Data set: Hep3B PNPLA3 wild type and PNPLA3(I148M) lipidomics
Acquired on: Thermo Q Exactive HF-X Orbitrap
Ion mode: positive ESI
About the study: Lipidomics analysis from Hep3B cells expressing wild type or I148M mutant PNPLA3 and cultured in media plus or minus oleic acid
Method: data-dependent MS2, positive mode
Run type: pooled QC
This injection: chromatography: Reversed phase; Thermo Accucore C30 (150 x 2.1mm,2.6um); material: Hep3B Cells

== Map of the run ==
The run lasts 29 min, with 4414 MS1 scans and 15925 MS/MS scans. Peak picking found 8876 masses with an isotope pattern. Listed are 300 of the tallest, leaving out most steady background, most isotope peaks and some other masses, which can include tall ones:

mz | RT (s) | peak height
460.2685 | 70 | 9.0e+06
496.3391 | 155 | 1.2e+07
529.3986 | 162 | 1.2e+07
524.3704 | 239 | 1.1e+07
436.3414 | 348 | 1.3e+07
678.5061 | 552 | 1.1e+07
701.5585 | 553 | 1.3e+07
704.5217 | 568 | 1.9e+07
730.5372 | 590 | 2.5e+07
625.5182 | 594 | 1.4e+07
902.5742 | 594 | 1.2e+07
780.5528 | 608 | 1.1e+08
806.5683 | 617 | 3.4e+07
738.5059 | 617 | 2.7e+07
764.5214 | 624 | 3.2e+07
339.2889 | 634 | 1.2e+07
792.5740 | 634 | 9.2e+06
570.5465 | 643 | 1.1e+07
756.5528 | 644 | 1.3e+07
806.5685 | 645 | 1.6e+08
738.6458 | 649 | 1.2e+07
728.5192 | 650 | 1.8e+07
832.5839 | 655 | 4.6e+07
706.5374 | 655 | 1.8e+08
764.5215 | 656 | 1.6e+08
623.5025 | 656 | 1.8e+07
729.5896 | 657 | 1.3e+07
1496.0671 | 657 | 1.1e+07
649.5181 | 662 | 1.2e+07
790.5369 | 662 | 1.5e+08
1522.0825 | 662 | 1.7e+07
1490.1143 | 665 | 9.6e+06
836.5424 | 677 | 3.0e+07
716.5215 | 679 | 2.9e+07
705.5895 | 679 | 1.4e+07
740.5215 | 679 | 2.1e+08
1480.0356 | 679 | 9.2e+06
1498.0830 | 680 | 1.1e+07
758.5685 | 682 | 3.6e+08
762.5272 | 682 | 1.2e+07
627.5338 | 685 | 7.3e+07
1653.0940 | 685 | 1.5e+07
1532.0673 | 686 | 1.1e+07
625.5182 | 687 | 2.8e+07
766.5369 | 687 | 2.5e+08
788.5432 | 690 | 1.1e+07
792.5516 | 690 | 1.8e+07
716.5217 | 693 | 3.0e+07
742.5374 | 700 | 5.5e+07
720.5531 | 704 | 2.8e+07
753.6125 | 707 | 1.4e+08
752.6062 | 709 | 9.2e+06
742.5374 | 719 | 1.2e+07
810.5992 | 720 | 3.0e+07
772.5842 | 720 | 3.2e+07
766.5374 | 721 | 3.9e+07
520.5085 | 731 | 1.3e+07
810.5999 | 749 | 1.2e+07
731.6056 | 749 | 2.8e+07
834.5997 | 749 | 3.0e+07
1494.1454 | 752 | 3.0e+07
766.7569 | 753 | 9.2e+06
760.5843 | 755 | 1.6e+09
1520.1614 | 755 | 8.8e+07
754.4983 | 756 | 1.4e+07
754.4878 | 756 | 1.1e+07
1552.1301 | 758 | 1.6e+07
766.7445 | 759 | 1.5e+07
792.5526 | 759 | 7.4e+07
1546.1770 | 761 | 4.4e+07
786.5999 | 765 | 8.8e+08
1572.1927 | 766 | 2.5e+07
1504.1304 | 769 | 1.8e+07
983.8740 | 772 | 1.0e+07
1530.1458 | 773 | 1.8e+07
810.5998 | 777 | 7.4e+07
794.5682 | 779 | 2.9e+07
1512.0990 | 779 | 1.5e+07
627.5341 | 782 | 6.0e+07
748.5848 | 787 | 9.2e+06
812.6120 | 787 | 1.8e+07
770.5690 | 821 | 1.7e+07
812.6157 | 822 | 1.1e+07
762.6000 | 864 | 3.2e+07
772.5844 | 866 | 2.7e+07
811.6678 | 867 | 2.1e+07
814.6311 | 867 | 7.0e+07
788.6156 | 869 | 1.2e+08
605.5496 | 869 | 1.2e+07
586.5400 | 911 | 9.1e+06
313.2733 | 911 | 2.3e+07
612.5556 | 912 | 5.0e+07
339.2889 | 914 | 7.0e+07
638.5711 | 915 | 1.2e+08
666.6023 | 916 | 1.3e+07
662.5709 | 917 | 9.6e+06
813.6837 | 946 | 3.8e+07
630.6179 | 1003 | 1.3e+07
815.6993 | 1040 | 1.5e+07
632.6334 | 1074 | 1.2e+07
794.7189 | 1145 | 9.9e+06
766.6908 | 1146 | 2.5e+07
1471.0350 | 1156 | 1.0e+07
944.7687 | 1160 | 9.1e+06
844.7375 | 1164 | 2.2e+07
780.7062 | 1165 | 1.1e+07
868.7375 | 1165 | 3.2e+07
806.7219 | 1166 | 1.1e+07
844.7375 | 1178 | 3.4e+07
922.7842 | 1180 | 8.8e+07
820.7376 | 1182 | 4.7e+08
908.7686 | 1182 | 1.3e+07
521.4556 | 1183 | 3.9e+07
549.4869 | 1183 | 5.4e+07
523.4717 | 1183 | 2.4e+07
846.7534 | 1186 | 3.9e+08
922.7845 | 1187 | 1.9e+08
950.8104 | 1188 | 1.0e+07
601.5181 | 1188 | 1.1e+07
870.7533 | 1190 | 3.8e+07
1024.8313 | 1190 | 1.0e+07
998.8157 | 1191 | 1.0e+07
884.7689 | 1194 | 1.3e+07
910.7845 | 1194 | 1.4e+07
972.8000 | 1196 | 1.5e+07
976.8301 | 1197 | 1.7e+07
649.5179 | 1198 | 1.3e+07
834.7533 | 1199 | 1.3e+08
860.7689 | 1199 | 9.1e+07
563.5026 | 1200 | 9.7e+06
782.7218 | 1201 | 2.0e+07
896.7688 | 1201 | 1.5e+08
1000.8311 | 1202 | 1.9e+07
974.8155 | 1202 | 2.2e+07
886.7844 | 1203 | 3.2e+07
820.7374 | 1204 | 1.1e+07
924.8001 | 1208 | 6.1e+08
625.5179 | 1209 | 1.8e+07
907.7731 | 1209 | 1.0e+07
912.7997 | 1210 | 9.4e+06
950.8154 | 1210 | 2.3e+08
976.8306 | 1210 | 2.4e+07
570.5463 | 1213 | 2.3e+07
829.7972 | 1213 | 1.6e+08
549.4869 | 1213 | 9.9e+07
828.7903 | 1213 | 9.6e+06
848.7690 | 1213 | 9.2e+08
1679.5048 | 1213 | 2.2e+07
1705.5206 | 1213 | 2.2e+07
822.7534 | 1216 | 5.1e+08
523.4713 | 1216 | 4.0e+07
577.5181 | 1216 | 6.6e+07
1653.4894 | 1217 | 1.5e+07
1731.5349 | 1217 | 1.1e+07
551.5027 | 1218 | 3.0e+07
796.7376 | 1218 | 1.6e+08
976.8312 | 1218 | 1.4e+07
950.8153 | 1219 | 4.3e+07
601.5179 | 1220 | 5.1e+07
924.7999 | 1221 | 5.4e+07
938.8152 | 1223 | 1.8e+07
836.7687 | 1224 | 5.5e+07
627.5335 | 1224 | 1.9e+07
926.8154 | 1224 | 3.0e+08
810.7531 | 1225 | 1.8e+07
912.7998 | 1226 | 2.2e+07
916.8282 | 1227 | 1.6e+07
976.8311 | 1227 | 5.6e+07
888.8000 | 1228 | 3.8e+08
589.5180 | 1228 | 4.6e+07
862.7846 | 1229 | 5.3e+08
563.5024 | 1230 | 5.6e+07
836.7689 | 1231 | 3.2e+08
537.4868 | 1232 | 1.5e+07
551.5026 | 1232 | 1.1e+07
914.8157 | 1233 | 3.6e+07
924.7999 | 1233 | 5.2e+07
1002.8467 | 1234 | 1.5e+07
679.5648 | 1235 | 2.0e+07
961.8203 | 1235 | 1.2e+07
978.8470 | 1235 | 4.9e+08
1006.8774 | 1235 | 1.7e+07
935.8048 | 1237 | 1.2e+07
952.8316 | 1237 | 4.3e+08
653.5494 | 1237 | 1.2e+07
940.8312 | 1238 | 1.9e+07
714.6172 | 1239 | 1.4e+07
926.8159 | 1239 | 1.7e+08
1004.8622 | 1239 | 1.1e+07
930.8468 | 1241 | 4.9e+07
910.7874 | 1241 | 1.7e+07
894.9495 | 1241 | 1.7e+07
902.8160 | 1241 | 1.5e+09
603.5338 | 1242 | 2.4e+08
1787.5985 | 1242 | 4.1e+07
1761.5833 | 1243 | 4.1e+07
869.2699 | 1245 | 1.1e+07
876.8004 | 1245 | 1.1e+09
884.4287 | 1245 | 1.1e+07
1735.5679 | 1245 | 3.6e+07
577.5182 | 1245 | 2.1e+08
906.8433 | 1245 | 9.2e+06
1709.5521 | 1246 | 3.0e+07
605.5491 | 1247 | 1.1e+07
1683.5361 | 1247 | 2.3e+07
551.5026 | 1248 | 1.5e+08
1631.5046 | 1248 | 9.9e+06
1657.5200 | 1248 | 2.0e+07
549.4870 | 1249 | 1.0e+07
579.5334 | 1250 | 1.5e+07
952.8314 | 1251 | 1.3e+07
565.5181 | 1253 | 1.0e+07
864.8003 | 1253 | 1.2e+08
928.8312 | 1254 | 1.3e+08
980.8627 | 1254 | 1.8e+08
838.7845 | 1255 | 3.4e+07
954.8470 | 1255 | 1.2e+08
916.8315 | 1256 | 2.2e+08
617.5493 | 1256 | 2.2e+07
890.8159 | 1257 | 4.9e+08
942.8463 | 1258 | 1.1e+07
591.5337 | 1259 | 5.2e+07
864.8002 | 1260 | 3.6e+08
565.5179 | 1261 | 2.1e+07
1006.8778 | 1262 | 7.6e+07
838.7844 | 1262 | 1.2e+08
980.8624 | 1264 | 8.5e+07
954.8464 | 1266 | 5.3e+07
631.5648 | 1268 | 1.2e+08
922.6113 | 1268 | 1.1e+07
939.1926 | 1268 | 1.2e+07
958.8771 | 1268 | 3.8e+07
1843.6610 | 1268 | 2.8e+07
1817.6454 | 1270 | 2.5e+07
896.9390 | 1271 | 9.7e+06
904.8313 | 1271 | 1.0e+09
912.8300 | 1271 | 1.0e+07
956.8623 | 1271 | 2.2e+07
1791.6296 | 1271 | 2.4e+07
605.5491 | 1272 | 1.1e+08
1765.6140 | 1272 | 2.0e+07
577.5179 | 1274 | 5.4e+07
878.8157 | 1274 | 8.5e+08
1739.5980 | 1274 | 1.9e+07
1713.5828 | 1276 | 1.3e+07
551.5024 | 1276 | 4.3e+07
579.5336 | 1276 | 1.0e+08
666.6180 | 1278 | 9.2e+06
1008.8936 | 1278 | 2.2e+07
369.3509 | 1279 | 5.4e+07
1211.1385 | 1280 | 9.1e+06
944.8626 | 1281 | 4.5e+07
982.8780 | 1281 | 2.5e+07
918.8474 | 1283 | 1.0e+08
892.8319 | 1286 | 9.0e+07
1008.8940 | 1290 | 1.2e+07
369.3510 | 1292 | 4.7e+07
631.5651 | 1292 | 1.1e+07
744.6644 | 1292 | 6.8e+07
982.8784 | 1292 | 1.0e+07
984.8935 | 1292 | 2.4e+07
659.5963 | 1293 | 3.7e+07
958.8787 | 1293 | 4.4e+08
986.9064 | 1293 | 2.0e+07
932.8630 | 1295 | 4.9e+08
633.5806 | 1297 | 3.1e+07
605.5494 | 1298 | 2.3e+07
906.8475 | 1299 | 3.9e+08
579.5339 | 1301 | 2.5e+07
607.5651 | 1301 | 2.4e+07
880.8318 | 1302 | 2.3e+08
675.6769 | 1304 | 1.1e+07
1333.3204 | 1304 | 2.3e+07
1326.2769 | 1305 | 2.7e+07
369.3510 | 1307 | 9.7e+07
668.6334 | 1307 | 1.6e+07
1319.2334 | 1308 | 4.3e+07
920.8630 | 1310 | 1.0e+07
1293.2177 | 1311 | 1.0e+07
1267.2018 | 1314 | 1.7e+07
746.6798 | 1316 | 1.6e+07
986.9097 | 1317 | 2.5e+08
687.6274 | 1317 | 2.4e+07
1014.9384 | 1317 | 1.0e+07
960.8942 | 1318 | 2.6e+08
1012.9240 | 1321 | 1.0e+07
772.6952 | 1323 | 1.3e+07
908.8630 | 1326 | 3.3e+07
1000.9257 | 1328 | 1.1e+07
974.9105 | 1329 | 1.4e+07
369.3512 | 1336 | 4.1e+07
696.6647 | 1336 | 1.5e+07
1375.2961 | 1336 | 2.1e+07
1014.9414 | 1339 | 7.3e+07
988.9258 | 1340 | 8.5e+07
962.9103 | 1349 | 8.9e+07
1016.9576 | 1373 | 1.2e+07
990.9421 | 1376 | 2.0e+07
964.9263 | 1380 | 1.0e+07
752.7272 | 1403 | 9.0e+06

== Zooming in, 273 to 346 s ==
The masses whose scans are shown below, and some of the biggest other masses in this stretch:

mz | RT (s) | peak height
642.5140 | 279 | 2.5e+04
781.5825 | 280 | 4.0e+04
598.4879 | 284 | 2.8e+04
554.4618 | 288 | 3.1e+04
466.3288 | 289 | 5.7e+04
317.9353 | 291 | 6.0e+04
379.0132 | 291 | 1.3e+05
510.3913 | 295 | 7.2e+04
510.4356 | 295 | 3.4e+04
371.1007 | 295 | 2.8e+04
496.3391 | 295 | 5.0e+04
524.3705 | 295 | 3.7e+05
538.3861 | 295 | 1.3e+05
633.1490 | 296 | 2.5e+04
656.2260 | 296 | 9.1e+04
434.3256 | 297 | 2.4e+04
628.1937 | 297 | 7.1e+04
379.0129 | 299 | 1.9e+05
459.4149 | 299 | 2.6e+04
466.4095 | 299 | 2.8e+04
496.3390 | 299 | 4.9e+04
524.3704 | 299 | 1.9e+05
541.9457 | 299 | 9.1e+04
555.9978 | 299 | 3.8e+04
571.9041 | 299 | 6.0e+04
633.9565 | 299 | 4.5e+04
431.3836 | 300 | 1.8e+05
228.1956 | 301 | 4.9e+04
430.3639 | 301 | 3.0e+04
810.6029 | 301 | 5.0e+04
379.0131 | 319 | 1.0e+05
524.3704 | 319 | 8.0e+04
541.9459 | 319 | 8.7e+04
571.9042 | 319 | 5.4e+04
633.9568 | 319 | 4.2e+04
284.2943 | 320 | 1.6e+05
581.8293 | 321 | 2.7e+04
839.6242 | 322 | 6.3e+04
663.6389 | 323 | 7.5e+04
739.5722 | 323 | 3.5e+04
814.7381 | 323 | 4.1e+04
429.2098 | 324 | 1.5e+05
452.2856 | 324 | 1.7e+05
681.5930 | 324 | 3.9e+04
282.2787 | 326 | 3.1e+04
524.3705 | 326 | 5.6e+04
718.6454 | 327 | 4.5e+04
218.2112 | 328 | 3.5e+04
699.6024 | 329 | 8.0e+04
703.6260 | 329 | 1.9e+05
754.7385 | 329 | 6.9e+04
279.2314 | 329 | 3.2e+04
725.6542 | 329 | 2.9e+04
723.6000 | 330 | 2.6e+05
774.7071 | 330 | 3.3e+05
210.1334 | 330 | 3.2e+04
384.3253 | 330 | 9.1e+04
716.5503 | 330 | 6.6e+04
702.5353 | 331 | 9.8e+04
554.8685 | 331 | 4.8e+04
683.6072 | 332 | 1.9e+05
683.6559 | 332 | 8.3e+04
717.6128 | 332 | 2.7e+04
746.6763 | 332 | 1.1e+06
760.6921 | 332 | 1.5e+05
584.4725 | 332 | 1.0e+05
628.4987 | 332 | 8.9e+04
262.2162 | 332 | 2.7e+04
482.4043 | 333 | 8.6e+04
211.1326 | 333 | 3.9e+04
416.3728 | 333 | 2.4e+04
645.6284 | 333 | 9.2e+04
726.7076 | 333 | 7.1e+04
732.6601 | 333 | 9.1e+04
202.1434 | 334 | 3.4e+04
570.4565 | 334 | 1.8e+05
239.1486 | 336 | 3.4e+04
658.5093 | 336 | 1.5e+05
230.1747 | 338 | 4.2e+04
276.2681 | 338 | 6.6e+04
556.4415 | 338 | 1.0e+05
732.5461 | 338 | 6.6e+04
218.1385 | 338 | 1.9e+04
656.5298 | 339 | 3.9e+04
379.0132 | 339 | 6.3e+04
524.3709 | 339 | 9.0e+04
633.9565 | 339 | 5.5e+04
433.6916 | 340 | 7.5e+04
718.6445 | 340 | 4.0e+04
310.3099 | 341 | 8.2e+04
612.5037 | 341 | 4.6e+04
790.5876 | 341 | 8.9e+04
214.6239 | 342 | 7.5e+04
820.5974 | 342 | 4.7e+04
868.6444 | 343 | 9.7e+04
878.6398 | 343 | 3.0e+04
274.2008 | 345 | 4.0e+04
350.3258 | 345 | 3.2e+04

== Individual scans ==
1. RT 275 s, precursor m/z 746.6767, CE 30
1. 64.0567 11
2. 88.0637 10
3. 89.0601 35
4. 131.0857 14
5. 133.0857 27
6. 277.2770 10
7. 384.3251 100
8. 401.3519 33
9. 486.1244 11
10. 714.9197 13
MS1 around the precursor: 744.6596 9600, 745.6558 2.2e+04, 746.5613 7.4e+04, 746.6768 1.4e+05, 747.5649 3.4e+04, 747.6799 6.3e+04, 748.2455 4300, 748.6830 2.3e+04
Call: Unassigned.

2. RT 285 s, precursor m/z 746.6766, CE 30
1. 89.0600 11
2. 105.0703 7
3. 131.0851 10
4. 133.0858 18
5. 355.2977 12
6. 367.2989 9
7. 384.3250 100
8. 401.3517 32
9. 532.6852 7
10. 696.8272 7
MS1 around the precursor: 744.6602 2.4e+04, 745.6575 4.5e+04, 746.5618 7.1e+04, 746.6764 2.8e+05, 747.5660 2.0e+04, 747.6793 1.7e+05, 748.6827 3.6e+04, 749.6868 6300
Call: No confident match or formula.

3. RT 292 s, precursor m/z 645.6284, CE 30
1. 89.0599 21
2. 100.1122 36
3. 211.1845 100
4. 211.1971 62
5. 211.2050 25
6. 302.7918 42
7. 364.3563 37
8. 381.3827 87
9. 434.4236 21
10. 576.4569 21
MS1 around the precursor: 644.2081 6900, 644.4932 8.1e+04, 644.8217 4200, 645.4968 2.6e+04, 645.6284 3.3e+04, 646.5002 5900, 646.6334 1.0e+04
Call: Best ion formula, uncertain: C42H81N2O2+. Much of the strong signal is not assigned to this ion.

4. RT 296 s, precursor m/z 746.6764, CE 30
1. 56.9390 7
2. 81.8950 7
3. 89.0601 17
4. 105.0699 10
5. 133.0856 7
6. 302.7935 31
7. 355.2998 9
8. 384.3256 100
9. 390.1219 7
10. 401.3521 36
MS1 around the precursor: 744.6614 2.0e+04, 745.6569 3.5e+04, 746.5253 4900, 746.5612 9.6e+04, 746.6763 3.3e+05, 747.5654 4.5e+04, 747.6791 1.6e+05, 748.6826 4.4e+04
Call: No confident match or formula.

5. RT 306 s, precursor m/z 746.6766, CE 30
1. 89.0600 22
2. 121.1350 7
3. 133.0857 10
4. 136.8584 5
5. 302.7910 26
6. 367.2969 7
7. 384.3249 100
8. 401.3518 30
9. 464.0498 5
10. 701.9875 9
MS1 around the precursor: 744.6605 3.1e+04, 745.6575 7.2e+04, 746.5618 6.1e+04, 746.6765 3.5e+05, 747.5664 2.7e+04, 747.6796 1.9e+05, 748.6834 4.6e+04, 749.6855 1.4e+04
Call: No annotation.

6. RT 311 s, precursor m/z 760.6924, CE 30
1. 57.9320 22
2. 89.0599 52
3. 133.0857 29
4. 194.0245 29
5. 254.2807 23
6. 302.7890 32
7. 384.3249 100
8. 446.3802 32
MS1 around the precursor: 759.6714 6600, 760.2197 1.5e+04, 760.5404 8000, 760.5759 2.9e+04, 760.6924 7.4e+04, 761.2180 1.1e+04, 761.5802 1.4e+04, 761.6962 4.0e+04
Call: Not annotated.

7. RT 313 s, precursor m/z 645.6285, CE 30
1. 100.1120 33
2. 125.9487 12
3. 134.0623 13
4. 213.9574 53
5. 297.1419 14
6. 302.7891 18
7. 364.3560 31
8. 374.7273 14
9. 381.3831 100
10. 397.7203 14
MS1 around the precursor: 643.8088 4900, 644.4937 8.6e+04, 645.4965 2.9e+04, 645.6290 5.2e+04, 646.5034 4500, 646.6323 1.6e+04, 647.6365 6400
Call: Best ion formula, uncertain: C42H81N2O2+.

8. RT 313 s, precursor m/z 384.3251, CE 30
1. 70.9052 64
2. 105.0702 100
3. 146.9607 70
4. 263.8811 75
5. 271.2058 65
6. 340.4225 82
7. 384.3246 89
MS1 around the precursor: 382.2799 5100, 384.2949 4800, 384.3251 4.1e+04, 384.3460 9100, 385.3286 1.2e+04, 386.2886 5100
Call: Best ion formula, uncertain: C26H42NO+. Much of the strong signal is not assigned to this ion.

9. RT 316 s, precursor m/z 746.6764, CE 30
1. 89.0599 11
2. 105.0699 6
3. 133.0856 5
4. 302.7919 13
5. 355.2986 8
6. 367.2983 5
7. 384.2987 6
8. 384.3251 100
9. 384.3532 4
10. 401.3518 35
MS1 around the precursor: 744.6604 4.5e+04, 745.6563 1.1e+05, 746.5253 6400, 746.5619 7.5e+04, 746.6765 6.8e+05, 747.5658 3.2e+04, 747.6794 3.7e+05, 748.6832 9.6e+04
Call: Candidate ion formulas, none certain: C44H93NO5P+, score 0.11.

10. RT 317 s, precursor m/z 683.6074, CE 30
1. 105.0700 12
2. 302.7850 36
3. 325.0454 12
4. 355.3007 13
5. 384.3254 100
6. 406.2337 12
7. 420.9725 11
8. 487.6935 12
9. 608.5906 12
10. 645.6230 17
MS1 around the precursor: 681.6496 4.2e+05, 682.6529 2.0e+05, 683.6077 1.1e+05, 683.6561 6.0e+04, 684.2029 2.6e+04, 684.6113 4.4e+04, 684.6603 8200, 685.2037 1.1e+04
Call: Unassigned.

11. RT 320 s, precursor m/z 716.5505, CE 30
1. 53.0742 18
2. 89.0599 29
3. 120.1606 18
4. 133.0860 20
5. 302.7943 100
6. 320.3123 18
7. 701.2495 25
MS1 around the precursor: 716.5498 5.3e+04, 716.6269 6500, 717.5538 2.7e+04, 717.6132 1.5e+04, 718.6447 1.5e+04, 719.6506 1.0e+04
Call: Not annotated.

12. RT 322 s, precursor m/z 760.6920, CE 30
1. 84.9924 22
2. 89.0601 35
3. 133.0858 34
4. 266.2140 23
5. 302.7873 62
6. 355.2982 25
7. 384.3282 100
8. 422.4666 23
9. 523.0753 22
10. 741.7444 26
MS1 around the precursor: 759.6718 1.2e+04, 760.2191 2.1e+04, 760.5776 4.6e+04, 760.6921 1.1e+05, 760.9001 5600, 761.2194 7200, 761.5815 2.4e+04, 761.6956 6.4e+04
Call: Not annotated.

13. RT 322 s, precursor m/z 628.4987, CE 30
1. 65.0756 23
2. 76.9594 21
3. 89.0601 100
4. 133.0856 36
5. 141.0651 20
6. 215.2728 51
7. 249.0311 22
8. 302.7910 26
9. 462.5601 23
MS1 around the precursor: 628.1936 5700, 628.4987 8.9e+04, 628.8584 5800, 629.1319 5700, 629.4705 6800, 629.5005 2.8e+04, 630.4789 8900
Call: Best ion formula, uncertain: C32H70NO10+. Much of the strong signal is not assigned to this ion.

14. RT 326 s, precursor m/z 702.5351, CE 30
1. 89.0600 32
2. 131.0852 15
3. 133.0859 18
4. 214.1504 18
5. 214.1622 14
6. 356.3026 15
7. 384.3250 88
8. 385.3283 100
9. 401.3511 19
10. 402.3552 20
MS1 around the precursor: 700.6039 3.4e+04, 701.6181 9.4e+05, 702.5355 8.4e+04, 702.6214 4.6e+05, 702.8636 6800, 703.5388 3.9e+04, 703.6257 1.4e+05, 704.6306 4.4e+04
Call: Unknown. The spectrum may be mixed.

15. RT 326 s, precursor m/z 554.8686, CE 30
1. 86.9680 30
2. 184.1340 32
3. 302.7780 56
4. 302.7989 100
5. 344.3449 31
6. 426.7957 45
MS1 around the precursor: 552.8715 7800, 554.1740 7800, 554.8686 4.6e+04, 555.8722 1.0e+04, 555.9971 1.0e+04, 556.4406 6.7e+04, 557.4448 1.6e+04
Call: Likely inorganic or metal-containing ion.

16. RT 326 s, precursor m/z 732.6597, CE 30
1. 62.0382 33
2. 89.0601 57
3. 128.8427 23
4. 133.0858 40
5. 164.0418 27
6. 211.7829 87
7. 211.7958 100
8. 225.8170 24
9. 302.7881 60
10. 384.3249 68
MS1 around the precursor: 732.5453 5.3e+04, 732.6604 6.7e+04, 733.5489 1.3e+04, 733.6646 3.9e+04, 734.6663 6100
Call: No confident match or formula.

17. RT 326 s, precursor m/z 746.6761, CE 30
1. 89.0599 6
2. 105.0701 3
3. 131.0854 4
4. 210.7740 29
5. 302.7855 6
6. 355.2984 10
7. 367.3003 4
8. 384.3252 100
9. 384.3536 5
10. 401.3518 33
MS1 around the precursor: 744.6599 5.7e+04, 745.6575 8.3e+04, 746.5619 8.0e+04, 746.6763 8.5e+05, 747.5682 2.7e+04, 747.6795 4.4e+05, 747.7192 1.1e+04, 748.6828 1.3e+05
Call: Candidate ion formulas, none certain: C46H88N3O4+, score 0.08.

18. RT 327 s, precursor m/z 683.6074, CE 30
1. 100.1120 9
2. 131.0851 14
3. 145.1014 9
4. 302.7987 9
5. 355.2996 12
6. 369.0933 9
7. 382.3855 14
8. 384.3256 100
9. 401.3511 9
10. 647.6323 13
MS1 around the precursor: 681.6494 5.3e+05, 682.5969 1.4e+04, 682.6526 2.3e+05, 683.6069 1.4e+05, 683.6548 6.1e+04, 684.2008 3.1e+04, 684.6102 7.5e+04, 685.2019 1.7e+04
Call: Mass differences fit HCl to 647.6323.

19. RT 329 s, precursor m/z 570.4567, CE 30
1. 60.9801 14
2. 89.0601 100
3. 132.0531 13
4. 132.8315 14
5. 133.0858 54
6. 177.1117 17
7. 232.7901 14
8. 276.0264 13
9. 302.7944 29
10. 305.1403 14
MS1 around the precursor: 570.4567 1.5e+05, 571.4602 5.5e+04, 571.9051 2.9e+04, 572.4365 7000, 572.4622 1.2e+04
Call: Best ion formula, uncertain: C29H64NO9+. The call may need more than this one scan.

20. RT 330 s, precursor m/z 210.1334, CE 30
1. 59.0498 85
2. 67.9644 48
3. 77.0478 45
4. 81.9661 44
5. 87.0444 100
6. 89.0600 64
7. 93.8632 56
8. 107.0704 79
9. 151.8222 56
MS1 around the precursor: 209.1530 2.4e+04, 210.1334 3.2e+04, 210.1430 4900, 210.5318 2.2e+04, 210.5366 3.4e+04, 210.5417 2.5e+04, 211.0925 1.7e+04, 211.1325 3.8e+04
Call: Best ion formula, uncertain: C8H20NO5+. The call may need more than this one scan. The spectrum may be mixed.
Peak assignments: 59.0498 = C3H7O+; 87.0444 = C4H7O2+; 89.0600 = C4H9O2+; 107.0704 = C4H11O3+

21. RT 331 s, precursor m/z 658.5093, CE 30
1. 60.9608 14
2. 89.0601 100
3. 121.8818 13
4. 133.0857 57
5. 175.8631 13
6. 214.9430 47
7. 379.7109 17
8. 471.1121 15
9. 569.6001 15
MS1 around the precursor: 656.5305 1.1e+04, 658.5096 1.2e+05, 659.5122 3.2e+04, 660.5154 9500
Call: Best ion formula, uncertain: C33H72NO11+.
Chance of each structure for C33H68O11 [M+NH4]+: C13-Alcohol-10-ethoxylate, CCCCCCCCCCCCCOCCOCCOCCOCCOCCOCCOCCOCCOCCOCCO, p=22%; other, p=78%
Peak assignments: 89.0601 = C4H9O2+; 133.0857 = C6H13O3+

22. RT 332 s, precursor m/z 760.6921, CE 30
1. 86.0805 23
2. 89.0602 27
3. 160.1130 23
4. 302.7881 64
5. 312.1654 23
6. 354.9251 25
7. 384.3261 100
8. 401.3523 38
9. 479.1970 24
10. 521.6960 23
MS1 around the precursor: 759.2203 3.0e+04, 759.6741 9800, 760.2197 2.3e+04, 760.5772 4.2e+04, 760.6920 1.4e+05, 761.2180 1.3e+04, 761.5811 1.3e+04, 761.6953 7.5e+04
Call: Unassigned.

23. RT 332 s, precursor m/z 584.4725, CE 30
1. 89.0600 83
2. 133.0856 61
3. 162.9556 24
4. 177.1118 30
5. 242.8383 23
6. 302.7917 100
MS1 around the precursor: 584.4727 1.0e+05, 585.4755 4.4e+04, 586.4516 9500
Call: Best ion formula, uncertain: C30H66NO9+.
Chance of each structure for C30H62O9 [M+NH4]+: CCCCCCCCCCCCCCOCCOCCOCCOCCOCCOCCOCCOCCO, p=43%; other, p=57%
Peak assignments: 89.0600 = C4H9O2+; 133.0856 = C6H13O3+; 177.1118 = C8H17O4+

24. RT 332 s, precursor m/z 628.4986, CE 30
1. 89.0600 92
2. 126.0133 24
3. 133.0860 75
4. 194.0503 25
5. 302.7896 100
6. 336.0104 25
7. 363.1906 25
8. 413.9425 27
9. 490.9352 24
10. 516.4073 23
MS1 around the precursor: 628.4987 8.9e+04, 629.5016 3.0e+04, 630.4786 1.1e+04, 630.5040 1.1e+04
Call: Likely formula C32H66O10 ([M+NH4]+, ion C32H70NO10+).

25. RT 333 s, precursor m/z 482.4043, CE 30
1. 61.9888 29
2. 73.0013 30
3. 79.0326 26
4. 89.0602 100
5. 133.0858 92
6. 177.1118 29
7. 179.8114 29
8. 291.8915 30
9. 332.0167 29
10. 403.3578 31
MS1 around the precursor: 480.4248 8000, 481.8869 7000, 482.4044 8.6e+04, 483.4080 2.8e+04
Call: Best ion formula, uncertain: C25H56NO7+. The call may need more than this one scan.
Chance of each structure for C25H52O7 [M+NH4]+: CCCCCCCCCCCCCOCCOCCOCCOCCOCCOCCO, p=18%; CCCCCCCCCCCC(C)OCCOCCOCCOCCOCCOCCO (in silico), p=4%; other, p=78%

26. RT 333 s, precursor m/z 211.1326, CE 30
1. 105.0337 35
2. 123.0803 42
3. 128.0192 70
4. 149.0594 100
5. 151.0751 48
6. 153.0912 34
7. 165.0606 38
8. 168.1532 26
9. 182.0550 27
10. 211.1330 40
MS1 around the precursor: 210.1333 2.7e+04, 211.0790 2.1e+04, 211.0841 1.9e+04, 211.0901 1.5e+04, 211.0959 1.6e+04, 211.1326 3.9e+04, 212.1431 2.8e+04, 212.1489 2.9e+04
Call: Best ion formula, uncertain: C12H19O3+. The spectrum may be mixed.
Peak assignments: 105.0337 = C7H5O+; 123.0803 = C8H11O+ (loss of C4H8O2); 149.0594 = C9H9O2+; 151.0751 = C9H11O2+ (loss of C3H8O); 153.0912 = C9H13O2+ (loss of C3H6O); 211.1330 = C12H19O3+ (precursor)

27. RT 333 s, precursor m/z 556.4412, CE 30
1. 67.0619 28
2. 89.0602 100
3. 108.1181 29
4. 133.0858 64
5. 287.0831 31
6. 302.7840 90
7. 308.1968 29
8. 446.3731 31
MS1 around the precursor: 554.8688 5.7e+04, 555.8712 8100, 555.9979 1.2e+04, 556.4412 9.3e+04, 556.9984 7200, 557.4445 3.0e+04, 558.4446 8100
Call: [M+NH4]+ of C28H58O9; a weak lead is Octaethylene glycol monododecyl ether, CCCCCCCCCCCCOCCOCCOCCOCCOCCOCCOCCOCCO or something close to it.

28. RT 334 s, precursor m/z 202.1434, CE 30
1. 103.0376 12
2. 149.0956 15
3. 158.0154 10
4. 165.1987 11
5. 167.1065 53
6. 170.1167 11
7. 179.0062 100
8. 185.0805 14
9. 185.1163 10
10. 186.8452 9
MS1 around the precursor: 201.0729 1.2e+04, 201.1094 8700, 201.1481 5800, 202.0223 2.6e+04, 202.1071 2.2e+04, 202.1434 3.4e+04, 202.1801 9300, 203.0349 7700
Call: Best ion formula, uncertain: C10H20NO3+. The call may need more than this one scan. The spectrum may be mixed.

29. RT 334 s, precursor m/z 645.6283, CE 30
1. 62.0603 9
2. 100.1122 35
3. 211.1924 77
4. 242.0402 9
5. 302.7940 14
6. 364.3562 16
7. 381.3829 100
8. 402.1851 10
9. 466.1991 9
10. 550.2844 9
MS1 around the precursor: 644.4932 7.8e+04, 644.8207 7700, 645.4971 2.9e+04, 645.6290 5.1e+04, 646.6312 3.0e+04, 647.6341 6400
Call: Best ion formula, uncertain: C42H81N2O2+.

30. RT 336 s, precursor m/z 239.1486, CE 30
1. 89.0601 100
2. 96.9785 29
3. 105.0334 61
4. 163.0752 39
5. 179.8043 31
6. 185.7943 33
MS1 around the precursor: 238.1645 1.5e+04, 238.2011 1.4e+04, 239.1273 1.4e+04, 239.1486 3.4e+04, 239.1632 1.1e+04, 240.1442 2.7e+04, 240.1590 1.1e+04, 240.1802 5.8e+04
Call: Tentatively pentaethylene glycol, OCCOCCOCCOCCOCCO (C10H22O6, [M+H]+). The call may need more than this one scan.
Chance of each structure for C10H22O6 [M+H]+: pentaethylene glycol, OCCOCCOCCOCCOCCO, p=53%; other, p=47%
Peak assignments: 89.0601 = C4H9O2+; 105.0334 = C7H5O+

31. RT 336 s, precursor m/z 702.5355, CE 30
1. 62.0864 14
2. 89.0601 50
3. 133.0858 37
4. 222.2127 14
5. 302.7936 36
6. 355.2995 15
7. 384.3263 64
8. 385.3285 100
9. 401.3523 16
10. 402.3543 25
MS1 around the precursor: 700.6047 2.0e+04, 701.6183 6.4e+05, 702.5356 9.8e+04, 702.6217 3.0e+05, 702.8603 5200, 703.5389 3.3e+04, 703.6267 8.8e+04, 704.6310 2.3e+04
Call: Unassigned. The spectrum may be mixed.

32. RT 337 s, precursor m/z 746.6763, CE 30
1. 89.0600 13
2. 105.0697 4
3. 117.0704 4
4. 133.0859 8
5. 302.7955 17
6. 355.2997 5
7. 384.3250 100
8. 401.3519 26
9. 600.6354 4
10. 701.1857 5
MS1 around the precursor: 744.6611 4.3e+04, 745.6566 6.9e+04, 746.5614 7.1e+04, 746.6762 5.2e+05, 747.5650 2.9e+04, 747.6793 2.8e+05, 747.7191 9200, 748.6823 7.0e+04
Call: Candidate ion formulas, none certain: C46H88N3O4+, score 0.53. If C46H88N3O4+: peaks explained: 355.2997 C25H39O+, 117.0704 C9H9+.

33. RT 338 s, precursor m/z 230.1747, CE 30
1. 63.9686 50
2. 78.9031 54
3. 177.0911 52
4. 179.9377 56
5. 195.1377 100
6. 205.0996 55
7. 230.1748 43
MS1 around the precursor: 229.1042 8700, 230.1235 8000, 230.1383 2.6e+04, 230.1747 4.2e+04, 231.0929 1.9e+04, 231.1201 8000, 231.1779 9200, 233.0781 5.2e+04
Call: Ion formula C12H24NO3+; adduct and structure open. Much of the strong signal is not assigned to this ion.

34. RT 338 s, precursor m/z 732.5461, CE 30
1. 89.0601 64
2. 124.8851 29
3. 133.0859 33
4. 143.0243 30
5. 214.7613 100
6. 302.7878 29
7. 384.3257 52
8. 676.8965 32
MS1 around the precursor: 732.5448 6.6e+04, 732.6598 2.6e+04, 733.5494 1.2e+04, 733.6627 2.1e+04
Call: Best ion formula, uncertain: C36H78NO13+. Much of the strong signal is not assigned to this ion.

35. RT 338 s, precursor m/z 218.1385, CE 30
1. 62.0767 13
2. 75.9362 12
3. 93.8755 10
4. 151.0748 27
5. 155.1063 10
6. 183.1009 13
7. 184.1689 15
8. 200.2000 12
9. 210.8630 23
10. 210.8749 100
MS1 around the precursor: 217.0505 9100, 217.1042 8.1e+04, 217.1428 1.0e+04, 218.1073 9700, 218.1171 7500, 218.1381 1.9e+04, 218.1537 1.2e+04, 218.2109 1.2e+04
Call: Best ion formula, uncertain: C10H20NO4+. The call may need more than this one scan. The spectrum may be mixed.

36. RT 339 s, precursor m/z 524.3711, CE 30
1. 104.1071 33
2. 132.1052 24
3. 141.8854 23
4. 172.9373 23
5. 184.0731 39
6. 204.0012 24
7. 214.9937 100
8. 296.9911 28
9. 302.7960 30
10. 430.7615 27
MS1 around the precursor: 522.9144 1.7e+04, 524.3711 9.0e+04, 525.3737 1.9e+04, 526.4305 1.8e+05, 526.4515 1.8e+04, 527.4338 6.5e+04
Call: Fragments are those of a lysophosphatidylcholine. Mass fits LPC 18:0, C26H54NO7P, as [M+H]+.
Peak assignments: 104.1071 = C5H14NO+; 184.0731 = C5H15NO4P+

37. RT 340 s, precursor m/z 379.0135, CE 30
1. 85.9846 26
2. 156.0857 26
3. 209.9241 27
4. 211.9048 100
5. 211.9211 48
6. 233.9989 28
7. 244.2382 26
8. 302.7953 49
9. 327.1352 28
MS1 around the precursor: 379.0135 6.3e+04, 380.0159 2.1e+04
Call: Likely inorganic or metal-containing ion.

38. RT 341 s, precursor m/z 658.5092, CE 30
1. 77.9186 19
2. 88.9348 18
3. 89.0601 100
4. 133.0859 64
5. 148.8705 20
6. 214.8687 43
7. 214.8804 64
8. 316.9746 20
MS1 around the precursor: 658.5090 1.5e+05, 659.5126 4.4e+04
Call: Best ion formula, uncertain: C33H72NO11+. Much of the strong signal is not assigned to this ion.

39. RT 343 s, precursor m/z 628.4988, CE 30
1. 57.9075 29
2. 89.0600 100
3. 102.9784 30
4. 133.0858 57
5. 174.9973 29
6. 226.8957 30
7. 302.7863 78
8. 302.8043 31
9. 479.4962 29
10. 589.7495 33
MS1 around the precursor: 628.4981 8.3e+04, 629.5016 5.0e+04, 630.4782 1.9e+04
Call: Best ion formula, uncertain: C32H70NO10+. Much of the strong signal is not assigned to this ion.

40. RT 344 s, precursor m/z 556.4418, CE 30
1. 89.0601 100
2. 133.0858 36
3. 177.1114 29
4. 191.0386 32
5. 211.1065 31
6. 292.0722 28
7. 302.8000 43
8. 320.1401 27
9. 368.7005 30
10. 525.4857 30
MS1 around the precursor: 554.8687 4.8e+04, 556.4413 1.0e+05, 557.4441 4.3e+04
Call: Best ion formula, uncertain: C28H62NO9+.

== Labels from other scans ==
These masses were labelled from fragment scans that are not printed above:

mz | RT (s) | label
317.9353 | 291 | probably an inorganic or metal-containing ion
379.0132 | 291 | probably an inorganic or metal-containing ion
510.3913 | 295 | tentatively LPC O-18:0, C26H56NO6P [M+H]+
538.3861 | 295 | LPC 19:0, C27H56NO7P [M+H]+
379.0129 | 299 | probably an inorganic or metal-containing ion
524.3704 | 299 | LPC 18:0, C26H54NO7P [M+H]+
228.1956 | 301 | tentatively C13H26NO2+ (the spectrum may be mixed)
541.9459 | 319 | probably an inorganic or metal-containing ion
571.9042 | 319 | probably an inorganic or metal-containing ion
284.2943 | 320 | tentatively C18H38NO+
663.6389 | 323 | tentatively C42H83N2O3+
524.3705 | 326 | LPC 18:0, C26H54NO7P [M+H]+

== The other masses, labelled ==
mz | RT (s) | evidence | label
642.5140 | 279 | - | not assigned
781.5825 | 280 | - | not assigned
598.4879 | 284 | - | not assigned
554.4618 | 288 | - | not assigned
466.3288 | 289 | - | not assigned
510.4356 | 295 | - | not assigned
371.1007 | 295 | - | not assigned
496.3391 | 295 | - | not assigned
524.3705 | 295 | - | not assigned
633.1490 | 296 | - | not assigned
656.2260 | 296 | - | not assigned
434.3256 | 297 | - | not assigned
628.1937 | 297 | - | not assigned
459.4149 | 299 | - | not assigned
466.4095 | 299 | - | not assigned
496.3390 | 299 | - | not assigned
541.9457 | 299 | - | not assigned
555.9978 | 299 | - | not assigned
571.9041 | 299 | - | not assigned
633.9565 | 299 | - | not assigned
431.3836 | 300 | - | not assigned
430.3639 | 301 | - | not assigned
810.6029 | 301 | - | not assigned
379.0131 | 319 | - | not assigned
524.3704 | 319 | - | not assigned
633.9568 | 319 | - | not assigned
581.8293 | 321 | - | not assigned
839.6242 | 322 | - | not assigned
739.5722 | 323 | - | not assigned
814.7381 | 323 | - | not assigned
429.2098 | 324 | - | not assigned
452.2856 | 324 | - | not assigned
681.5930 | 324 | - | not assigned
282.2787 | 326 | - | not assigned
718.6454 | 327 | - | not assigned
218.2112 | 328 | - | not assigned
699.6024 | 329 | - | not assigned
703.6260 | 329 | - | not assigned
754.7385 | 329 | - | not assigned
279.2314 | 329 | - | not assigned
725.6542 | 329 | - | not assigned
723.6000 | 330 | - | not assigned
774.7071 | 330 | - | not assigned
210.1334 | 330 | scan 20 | tentatively C8H20NO5+ (the spectrum may be mixed)
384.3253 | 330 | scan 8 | tentatively C26H42NO+ (the spectrum may be mixed)
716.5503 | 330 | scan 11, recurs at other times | not assigned (perhaps background, or a peak's tail)
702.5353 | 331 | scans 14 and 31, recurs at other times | not assigned (perhaps background, or a peak's tail)
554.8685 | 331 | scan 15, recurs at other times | probably an inorganic or metal-containing ion (perhaps background, or a peak's tail)
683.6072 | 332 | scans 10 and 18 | not assigned
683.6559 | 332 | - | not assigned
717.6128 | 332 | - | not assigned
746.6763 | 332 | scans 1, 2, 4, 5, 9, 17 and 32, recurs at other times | not assigned (perhaps background, or a peak's tail)
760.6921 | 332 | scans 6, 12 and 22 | not assigned
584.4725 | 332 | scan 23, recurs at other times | tentatively C30H66NO9+ (perhaps background, or a peak's tail)
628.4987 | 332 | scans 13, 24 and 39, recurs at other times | probably C32H66O10 [M+NH4]+ (perhaps background, or a peak's tail)
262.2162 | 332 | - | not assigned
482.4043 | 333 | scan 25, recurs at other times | tentatively C25H56NO7+ (perhaps background, or a peak's tail)
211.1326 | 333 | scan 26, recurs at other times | tentatively C12H19O3+ (the spectrum may be mixed) (perhaps background, or a peak's tail)
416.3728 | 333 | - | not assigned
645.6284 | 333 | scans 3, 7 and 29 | tentatively C42H81N2O2+ (the spectrum may be mixed)
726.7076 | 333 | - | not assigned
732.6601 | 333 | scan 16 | not assigned
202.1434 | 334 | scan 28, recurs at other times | tentatively C10H20NO3+ (the spectrum may be mixed) (perhaps background, or a peak's tail)
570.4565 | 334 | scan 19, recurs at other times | tentatively C29H64NO9+ (perhaps background, or a peak's tail)
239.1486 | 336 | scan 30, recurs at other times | tentatively pentaethylene glycol, C10H22O6 [M+H]+, usually a lab contaminant (perhaps background, or a peak's tail)
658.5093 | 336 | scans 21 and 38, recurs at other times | tentatively C33H72NO11+ (perhaps background, or a peak's tail)
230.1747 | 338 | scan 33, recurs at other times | probably C12H24NO3+ (the spectrum may be mixed) (perhaps background, or a peak's tail)
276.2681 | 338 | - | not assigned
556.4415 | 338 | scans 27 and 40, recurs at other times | tentatively Octaethylene glycol monododecyl ether or an isomer, C28H58O9 [M+NH4]+, usually a lab contaminant (perhaps background, or a peak's tail)
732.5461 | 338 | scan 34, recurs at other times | tentatively C36H78NO13+ (the spectrum may be mixed) (perhaps background, or a peak's tail)
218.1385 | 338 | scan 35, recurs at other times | tentatively C10H20NO4+ (the spectrum may be mixed) (perhaps background, or a peak's tail)
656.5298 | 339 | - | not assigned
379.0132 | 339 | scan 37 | probably an inorganic or metal-containing ion
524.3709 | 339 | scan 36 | LPC 18:0, C26H54NO7P [M+H]+
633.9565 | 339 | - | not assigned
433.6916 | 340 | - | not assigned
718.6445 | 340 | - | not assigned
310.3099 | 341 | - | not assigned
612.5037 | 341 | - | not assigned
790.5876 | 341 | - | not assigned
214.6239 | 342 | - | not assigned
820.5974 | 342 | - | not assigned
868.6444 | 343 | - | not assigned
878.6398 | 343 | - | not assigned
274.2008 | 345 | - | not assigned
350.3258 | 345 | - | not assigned